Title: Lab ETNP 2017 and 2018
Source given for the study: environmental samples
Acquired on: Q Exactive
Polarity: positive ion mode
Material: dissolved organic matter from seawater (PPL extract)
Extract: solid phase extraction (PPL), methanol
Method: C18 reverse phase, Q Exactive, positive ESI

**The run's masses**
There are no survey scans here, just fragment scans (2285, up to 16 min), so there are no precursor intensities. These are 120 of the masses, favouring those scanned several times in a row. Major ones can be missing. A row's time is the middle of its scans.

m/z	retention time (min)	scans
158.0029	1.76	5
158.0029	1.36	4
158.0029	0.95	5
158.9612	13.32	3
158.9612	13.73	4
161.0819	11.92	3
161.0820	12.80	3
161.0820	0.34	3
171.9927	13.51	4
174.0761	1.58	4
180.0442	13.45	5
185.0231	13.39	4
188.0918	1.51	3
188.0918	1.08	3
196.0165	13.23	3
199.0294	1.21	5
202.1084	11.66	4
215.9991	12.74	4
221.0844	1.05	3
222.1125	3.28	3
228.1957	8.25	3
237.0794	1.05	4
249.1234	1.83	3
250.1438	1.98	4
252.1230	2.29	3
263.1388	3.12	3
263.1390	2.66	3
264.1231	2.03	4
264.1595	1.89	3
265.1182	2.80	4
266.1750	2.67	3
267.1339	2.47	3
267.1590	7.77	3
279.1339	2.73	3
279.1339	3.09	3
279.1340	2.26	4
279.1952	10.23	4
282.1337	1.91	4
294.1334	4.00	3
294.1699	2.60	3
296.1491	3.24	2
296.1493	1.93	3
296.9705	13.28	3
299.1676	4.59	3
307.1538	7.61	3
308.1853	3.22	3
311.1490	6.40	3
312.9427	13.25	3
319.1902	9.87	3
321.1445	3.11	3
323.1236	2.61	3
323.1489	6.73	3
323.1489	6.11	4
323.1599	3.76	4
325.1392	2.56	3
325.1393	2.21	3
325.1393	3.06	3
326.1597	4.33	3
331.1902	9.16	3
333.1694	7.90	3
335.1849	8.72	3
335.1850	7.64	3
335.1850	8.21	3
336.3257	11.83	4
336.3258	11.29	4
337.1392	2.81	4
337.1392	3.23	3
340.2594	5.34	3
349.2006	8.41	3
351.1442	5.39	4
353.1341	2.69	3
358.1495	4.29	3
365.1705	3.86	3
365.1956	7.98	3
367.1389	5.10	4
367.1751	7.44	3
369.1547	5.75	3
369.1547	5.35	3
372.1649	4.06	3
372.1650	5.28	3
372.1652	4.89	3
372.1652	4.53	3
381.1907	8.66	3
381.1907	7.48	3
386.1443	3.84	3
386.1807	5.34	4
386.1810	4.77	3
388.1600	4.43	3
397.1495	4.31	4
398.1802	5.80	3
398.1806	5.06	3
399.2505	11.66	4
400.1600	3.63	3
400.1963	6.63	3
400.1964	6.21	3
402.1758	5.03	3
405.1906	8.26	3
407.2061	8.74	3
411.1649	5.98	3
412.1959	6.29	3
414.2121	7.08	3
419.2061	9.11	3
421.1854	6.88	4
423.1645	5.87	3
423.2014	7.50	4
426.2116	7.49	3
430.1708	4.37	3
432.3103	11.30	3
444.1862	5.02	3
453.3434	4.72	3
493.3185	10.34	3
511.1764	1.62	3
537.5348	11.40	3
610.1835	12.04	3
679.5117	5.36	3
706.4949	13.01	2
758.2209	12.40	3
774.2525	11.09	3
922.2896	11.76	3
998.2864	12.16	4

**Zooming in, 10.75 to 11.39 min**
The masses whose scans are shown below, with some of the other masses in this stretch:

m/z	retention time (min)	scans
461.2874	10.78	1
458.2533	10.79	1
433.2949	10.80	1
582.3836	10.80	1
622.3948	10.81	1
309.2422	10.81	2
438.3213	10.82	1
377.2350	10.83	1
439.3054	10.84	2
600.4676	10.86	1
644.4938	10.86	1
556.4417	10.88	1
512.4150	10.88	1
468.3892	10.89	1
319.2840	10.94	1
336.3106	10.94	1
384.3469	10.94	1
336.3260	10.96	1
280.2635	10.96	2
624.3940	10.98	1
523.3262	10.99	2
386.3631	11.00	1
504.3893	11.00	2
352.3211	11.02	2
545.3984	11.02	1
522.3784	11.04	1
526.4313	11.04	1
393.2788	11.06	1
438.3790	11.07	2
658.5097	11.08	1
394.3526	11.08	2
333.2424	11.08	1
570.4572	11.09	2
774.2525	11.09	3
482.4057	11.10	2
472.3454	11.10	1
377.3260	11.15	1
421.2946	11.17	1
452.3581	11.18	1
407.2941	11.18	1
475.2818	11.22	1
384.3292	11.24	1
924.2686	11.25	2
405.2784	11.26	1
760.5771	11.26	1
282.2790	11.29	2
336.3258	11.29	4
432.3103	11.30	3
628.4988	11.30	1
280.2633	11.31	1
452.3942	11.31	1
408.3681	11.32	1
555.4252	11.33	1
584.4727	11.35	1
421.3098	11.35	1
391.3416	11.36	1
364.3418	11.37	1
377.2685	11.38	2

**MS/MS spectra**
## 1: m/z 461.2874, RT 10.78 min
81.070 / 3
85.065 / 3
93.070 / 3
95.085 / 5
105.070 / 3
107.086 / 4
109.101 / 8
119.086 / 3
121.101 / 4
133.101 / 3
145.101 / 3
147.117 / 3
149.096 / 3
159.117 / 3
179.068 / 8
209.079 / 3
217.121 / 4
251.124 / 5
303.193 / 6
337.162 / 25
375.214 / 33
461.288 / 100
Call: Assigned product ions: 375.214 C20H32NaO5+, 337.162 C16H26NaO6+, 179.068 C8H12NaO3+, 109.101 C8H13+. Likely formula C25H42O6 ([M+Na]+, ion C25H42NaO6+).
Chance of each structure for C25H42O6 [M+Na]+: Herboxidiene, COC(C(C)O)C(C)C1OC1(C)CC(C)C=CC=C(C)C1OC(CC(=O)O)CCC1C, p=0.12; something else, p=0.88

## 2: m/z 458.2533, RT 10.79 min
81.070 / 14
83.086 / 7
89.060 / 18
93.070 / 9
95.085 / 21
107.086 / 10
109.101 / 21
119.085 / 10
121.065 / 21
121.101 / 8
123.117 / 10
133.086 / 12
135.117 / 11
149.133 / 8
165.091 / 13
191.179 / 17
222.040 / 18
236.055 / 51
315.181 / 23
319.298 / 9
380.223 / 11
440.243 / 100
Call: Assigned ions: 440.243 C26H34NO5+, 236.055 C11H10NO5+. The ion is C26H36NO6+.

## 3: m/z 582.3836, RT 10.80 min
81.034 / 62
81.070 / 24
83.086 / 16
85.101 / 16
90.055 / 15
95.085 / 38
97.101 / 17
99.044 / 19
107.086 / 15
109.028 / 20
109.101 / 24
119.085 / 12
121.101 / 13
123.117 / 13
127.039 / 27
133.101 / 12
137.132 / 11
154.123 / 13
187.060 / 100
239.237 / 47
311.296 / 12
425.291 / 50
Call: Fragments: 239.237 C16H31O+, 187.060 C8H11O5+, 81.034 C5H5O+. Likely formula C28H52O11 ([M+NH4]+, ion C28H56NO11+).

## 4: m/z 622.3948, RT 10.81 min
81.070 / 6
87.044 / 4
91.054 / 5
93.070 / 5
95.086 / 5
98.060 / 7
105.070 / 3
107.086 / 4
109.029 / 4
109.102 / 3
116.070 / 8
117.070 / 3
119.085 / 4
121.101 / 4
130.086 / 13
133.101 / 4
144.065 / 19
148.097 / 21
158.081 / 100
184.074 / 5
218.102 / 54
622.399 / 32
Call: Best ion formula, uncertain: C34H56NO9+. This ion alone may not settle the call.

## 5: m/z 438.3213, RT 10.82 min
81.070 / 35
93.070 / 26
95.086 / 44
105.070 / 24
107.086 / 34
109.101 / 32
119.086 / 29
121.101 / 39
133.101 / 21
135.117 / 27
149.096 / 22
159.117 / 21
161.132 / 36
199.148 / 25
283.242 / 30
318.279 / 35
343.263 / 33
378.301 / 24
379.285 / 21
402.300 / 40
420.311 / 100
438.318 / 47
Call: Assigned product ions: 420.311 C25H42NO4+, 402.300 C25H40NO3+, 121.101 C9H13+, 95.086 C7H11+. The ion is C25H44NO5+.

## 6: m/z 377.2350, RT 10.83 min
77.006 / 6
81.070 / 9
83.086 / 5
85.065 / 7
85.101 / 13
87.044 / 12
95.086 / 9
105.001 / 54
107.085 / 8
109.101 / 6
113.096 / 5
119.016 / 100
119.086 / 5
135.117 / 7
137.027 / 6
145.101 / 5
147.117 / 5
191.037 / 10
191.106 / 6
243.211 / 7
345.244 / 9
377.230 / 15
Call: Likely formula C19H36O5S ([M+H]+, ion C19H37O5S+). A better scan would help confirm this.

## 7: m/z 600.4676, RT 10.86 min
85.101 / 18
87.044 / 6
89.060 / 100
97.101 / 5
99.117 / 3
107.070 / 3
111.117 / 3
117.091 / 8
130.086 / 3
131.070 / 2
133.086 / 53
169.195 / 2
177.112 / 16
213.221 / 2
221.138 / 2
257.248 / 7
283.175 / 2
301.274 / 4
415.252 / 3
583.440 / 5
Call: Peaks explained: 177.112 C8H17O4+, 133.086 C6H13O3+, 89.060 C4H9O2+, 85.101 C6H13+. Tentatively CCCCCCCCCCOCC(C)OCC(C)OCCOCCOCCOCCOCCOCCOCCO or a related isomer (C30H62O10, [M+NH4]+).

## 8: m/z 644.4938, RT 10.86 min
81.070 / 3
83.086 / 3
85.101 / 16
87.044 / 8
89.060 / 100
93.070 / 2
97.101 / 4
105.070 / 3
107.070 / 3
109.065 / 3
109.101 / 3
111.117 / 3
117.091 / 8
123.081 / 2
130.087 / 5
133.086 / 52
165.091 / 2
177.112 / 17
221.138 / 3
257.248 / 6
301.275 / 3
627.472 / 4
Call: Assigned ions: 177.112 C8H17O4+, 133.086 C6H13O3+, 117.091 C6H13O2+, 89.060 C4H9O2+, 87.044 C4H7O2+, 85.101 C6H13+. Tentatively CCCCCCCCCCCCOCCOCCOCCOCCOCCOCCOCCOCCOCCOCCO or a related isomer (C32H66O11, [M+NH4]+). Likely class: Organooxygen compounds.

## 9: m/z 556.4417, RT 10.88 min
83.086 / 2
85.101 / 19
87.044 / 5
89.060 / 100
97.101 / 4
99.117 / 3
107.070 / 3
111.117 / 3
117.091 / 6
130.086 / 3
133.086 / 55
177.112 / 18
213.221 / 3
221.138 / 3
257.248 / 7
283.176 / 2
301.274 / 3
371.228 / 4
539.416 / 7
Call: Peaks explained: 133.086 C6H13O3+, 89.060 C4H9O2+, 85.101 C6H13+. Tentatively Octaethylene glycol monododecyl ether, CCCCCCCCCCCCOCCOCCOCCOCCOCCOCCOCCOCCO or a related isomer (C28H58O9, [M+NH4]+).

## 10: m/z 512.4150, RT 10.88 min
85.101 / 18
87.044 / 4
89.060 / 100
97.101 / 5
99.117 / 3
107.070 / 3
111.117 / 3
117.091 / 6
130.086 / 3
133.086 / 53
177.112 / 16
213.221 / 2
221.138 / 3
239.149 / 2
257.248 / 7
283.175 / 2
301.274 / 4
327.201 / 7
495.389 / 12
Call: Fragment formulas: 177.112 C8H17O4+, 133.086 C6H13O3+, 89.060 C4H9O2+, 85.101 C6H13+. [M+NH4]+ of C26H54O8; probably Dodecylheptaglycol, CCCCCCCCCCCCOCCOCCOCCOCCOCCOCCOCCO or a near isomer.

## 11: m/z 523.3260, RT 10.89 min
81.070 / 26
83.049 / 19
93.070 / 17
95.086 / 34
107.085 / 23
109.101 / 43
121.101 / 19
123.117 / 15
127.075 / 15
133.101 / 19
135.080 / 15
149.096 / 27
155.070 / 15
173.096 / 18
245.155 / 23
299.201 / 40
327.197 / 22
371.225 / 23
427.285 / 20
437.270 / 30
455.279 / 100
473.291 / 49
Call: Fragments: 473.291 C28H41O6+, 455.279 C28H39O5+, 299.201 C20H27O2+, 149.096 C10H13O+, 109.101 C8H13+, 95.086 C7H11+. Best ion formula, uncertain: C29H47O8+.

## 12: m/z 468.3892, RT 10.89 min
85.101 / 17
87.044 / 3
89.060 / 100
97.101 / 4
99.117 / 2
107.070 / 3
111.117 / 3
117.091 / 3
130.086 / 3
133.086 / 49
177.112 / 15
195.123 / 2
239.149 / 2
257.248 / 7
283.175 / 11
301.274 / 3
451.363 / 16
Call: Assigned product ions: 451.363 C24H51O7+, 85.101 C6H13+. Likely formula C24H50O7 ([M+NH4]+, ion C24H54NO7+).
Chance of each structure for C24H50O7 [M+NH4]+: Hexaethylene glycol monododecyl ether, CCCCCCCCCCCCOCCOCCOCCOCCOCCOCCO, p=0.38; CCCCCCCCCCC(C)OCCOCCOCCOCCOCCOCCO (in silico), p=0.05; something else, p=0.57

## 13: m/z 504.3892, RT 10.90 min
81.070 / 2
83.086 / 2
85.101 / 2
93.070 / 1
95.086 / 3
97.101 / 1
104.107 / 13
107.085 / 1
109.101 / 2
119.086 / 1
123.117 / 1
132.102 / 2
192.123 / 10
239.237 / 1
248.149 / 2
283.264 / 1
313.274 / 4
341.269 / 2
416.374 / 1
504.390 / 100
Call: Best ion formula, uncertain: C27H54NO7+. This ion alone may not settle the call.

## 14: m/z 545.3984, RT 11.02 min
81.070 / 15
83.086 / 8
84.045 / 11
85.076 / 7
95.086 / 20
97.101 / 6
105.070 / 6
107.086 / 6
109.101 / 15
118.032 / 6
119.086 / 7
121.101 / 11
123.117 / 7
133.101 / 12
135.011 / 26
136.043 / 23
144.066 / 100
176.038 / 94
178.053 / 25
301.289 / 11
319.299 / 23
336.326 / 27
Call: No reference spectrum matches. Tentative formulas, best first: C29H57N2O5S+ 0.67. If C29H57N2O5S+: fragments: 336.326 C22H42NO+, 176.038 C6H10NO3S+, 144.066 C6H10NO3+.

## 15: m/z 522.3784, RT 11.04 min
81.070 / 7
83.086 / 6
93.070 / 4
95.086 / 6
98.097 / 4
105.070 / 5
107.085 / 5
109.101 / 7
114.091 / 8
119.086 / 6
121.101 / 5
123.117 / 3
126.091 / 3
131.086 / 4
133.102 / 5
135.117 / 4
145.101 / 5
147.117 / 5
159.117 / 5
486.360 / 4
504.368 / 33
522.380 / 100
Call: Fragments: 504.368 C30H50NO5+, 114.091 C6H12NO+, 109.101 C8H13+, 81.070 C6H9+. Likely formula C30H51NO6 ([M+H]+, ion C30H52NO6+).

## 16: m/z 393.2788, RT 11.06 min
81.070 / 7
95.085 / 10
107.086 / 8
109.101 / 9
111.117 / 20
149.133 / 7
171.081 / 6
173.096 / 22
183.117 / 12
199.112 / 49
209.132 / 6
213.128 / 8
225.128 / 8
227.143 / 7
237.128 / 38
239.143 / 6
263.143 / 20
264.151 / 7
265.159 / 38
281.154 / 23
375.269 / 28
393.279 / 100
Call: Assigned ions: 375.269 C27H35O+, 265.159 C19H21O+, 237.128 C17H17O+, 199.112 C14H15O+. The ion is C27H37O2+.

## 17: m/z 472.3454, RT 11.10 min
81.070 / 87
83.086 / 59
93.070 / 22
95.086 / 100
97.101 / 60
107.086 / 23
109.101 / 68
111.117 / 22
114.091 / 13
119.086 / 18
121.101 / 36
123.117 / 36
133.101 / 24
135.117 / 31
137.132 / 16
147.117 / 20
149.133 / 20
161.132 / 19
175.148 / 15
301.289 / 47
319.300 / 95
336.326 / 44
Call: Likely formula C26H49NO4S ([M+H]+, ion C26H50NO4S+).

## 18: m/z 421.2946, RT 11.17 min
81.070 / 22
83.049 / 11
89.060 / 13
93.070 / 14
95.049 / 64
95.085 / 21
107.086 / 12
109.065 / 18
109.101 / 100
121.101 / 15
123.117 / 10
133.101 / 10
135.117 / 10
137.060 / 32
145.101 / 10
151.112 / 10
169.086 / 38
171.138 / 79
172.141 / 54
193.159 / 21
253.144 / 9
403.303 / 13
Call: Peaks explained: 171.138 C10H19O2+, 109.101 C8H13+, 95.049 C6H7O+. The ion is C25H41O5+.

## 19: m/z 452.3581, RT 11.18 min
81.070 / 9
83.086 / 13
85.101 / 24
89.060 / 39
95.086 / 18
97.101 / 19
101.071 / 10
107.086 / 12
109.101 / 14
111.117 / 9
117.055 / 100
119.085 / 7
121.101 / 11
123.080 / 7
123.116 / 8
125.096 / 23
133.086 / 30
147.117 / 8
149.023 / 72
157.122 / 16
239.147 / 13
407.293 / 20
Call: Fragment formulas: 133.086 C6H13O3+, 125.096 C8H13O+, 117.055 C5H9O3+, 97.101 C7H13+, 89.060 C4H9O2+, 85.101 C6H13+. Likely formula C23H46O7 ([M+NH4]+, ion C23H50NO7+).

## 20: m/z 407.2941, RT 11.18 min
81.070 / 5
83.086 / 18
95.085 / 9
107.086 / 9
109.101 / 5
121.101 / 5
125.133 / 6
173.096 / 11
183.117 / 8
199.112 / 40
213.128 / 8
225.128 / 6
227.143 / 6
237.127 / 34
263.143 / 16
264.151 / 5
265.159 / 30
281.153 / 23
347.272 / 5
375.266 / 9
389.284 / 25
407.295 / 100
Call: Assigned product ions: 389.284 C28H37O+, 265.159 C19H21O+, 237.127 C17H17O+, 199.112 C14H15O+. The ion is C28H39O2+.

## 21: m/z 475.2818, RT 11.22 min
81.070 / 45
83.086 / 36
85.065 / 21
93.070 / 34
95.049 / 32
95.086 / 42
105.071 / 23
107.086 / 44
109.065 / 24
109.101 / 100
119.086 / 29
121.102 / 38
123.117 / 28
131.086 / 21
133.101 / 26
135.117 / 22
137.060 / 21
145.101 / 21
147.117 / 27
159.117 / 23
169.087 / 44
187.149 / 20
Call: The ion is C29H40NaO4+. This ion alone may not settle the call.

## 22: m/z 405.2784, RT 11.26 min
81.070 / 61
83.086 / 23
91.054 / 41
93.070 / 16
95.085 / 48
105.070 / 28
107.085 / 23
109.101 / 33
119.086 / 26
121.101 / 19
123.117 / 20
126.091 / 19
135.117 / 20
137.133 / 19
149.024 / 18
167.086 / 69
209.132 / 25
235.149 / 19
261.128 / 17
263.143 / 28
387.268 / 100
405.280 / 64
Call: Fragments: 387.268 C28H35O+, 167.086 C13H11+, 95.085 C7H11+, 81.070 C6H9+. The ion is C28H37O2+.

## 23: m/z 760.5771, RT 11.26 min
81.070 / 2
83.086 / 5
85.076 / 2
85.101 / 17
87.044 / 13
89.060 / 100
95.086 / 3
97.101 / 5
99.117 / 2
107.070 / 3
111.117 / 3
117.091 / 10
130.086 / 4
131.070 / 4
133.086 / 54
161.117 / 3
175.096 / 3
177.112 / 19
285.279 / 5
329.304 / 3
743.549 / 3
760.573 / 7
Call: Likely formula C38H78O13 ([M+NH4]+, ion C38H82NO13+).

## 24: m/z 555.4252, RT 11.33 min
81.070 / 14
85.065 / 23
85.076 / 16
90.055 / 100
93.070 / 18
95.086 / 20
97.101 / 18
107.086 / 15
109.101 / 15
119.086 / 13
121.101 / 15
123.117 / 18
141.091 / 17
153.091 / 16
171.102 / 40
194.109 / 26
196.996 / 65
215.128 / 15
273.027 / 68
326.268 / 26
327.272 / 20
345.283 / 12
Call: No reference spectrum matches. Formula: undetermined. Low-mass fragments fit 171.102 C9H15O3+, 95.086 C7H11+, 93.070 C7H9+, 90.055 C3H8NO2+, 85.065 C5H9O+.

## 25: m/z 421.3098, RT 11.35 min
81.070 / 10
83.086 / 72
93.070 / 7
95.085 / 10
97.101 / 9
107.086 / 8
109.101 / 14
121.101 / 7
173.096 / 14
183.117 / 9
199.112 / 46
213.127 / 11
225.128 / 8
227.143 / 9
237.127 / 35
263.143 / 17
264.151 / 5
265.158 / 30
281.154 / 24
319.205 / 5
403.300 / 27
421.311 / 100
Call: Fragments: 237.127 C17H17O+, 199.112 C14H15O+, 83.086 C6H11+. The ion is C29H41O2+.

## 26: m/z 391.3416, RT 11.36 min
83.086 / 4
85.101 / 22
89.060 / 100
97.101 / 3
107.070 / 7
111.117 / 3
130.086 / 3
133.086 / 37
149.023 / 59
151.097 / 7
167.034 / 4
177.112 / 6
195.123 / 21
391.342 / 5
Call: Peaks explained: 195.123 C8H19O5+, 151.097 C6H15O4+, 107.070 C4H11O3+, 85.101 C6H13+. The ion is C22H47O5+.

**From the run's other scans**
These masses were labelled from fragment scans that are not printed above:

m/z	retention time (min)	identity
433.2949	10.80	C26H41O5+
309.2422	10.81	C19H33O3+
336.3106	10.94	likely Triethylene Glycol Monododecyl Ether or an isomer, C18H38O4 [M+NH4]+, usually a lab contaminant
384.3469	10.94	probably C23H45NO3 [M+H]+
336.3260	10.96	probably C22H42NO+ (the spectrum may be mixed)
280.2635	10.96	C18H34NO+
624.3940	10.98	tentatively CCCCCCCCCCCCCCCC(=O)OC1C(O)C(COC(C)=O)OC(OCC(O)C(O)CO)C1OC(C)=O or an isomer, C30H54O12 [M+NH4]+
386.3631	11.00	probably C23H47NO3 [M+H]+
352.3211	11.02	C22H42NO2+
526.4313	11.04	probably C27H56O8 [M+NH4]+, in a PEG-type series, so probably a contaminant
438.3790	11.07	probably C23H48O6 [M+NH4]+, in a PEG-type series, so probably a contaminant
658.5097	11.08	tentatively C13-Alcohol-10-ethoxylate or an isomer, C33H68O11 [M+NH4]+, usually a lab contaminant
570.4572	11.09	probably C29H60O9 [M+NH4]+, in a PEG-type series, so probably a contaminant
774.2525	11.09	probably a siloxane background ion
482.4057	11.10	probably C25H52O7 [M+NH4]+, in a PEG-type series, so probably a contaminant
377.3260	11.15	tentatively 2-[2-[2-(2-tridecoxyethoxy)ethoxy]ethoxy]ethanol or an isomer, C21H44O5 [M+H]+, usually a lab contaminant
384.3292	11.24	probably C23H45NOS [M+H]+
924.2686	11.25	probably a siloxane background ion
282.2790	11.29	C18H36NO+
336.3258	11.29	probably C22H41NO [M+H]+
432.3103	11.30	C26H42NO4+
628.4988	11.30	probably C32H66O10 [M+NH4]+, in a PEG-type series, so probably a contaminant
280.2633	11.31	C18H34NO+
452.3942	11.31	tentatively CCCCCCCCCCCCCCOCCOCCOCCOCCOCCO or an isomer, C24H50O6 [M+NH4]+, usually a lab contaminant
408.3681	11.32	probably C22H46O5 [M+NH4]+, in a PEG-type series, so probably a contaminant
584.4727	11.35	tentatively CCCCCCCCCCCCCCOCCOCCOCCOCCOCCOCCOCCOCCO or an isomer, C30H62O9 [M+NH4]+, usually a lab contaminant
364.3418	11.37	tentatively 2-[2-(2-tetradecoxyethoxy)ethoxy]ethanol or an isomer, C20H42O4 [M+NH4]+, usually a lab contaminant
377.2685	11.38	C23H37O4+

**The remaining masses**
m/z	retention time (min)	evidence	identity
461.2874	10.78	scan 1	probably C25H42O6 [M+Na]+
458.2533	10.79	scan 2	C26H36NO6+
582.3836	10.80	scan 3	probably C28H52O11 [M+NH4]+
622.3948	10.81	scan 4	tentatively C34H56NO9+
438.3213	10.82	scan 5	C25H44NO5+
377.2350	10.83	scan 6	probably C19H36O5S [M+H]+
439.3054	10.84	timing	probably [M+H]+ of the molecule that gives 461.2874 (C25H42O6)
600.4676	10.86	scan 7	tentatively CCCCCCCCCCOCC(C)OCC(C)OCCOCCOCCOCCOCCOCCOCCO or an isomer, C30H62O10 [M+NH4]+, usually a lab contaminant
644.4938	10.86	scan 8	tentatively CCCCCCCCCCCCOCCOCCOCCOCCOCCOCCOCCOCCOCCOCCO or an isomer, C32H66O11 [M+NH4]+, usually a lab contaminant
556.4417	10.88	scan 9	tentatively Octaethylene glycol monododecyl ether or an isomer, C28H58O9 [M+NH4]+, usually a lab contaminant
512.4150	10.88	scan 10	likely Dodecylheptaglycol or an isomer, C26H54O8 [M+NH4]+, usually a lab contaminant
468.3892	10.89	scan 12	probably C24H50O7 [M+NH4]+, in a PEG-type series, so probably a contaminant
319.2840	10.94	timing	probably [M+H]+ of the molecule that gives 336.3106 (likely Triethylene Glycol Monododecyl Ether or an isomer), usually a lab contaminant
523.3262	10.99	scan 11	tentatively C29H47O8+
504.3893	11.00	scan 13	tentatively C27H54NO7+
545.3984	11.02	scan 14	unassigned
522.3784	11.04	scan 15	probably C30H51NO6 [M+H]+
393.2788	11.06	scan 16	C27H37O2+
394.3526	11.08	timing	probably [M+NH4]+ of the molecule that gives 377.3260 (C21H44O5), usually a lab contaminant
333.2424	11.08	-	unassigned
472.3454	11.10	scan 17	probably C26H49NO4S [M+H]+
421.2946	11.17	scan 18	C25H41O5+
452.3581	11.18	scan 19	probably C23H46O7 [M+NH4]+
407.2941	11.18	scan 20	C28H39O2+
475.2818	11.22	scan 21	probably C29H40NaO4+
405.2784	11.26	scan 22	C28H37O2+
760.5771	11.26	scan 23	probably C38H78O13 [M+NH4]+
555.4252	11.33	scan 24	unassigned
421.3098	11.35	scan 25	C29H41O2+
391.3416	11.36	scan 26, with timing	probably [M+H]+ of the molecule that gives 408.3681 (C22H46O5), in a PEG-type series, so probably a contaminant

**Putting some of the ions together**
- At 10.78 min, 2 masses probably come from one molecule, C25H42O6: 461.2874 [M+Na]+ and 439.3054 [M+H]+.
- At 10.94 min, 2 masses probably come from one molecule, likely Triethylene Glycol Monododecyl Ether or an isomer (C18H38O4), usually a lab contaminant: 336.3106 [M+NH4]+ and 319.2840 [M+H]+.
- At 11.15 min, 2 masses probably come from one molecule, tentatively 2-[2-[2-(2-tridecoxyethoxy)ethoxy]ethoxy]ethanol or an isomer (C21H44O5), usually a lab contaminant: 377.3260 [M+H]+ and 394.3526 [M+NH4]+.
- At 11.32 min, 2 masses probably come from one molecule, C22H46O5, in a PEG-type series, so probably a contaminant: 408.3681 [M+NH4]+ and 391.3416 [M+H]+.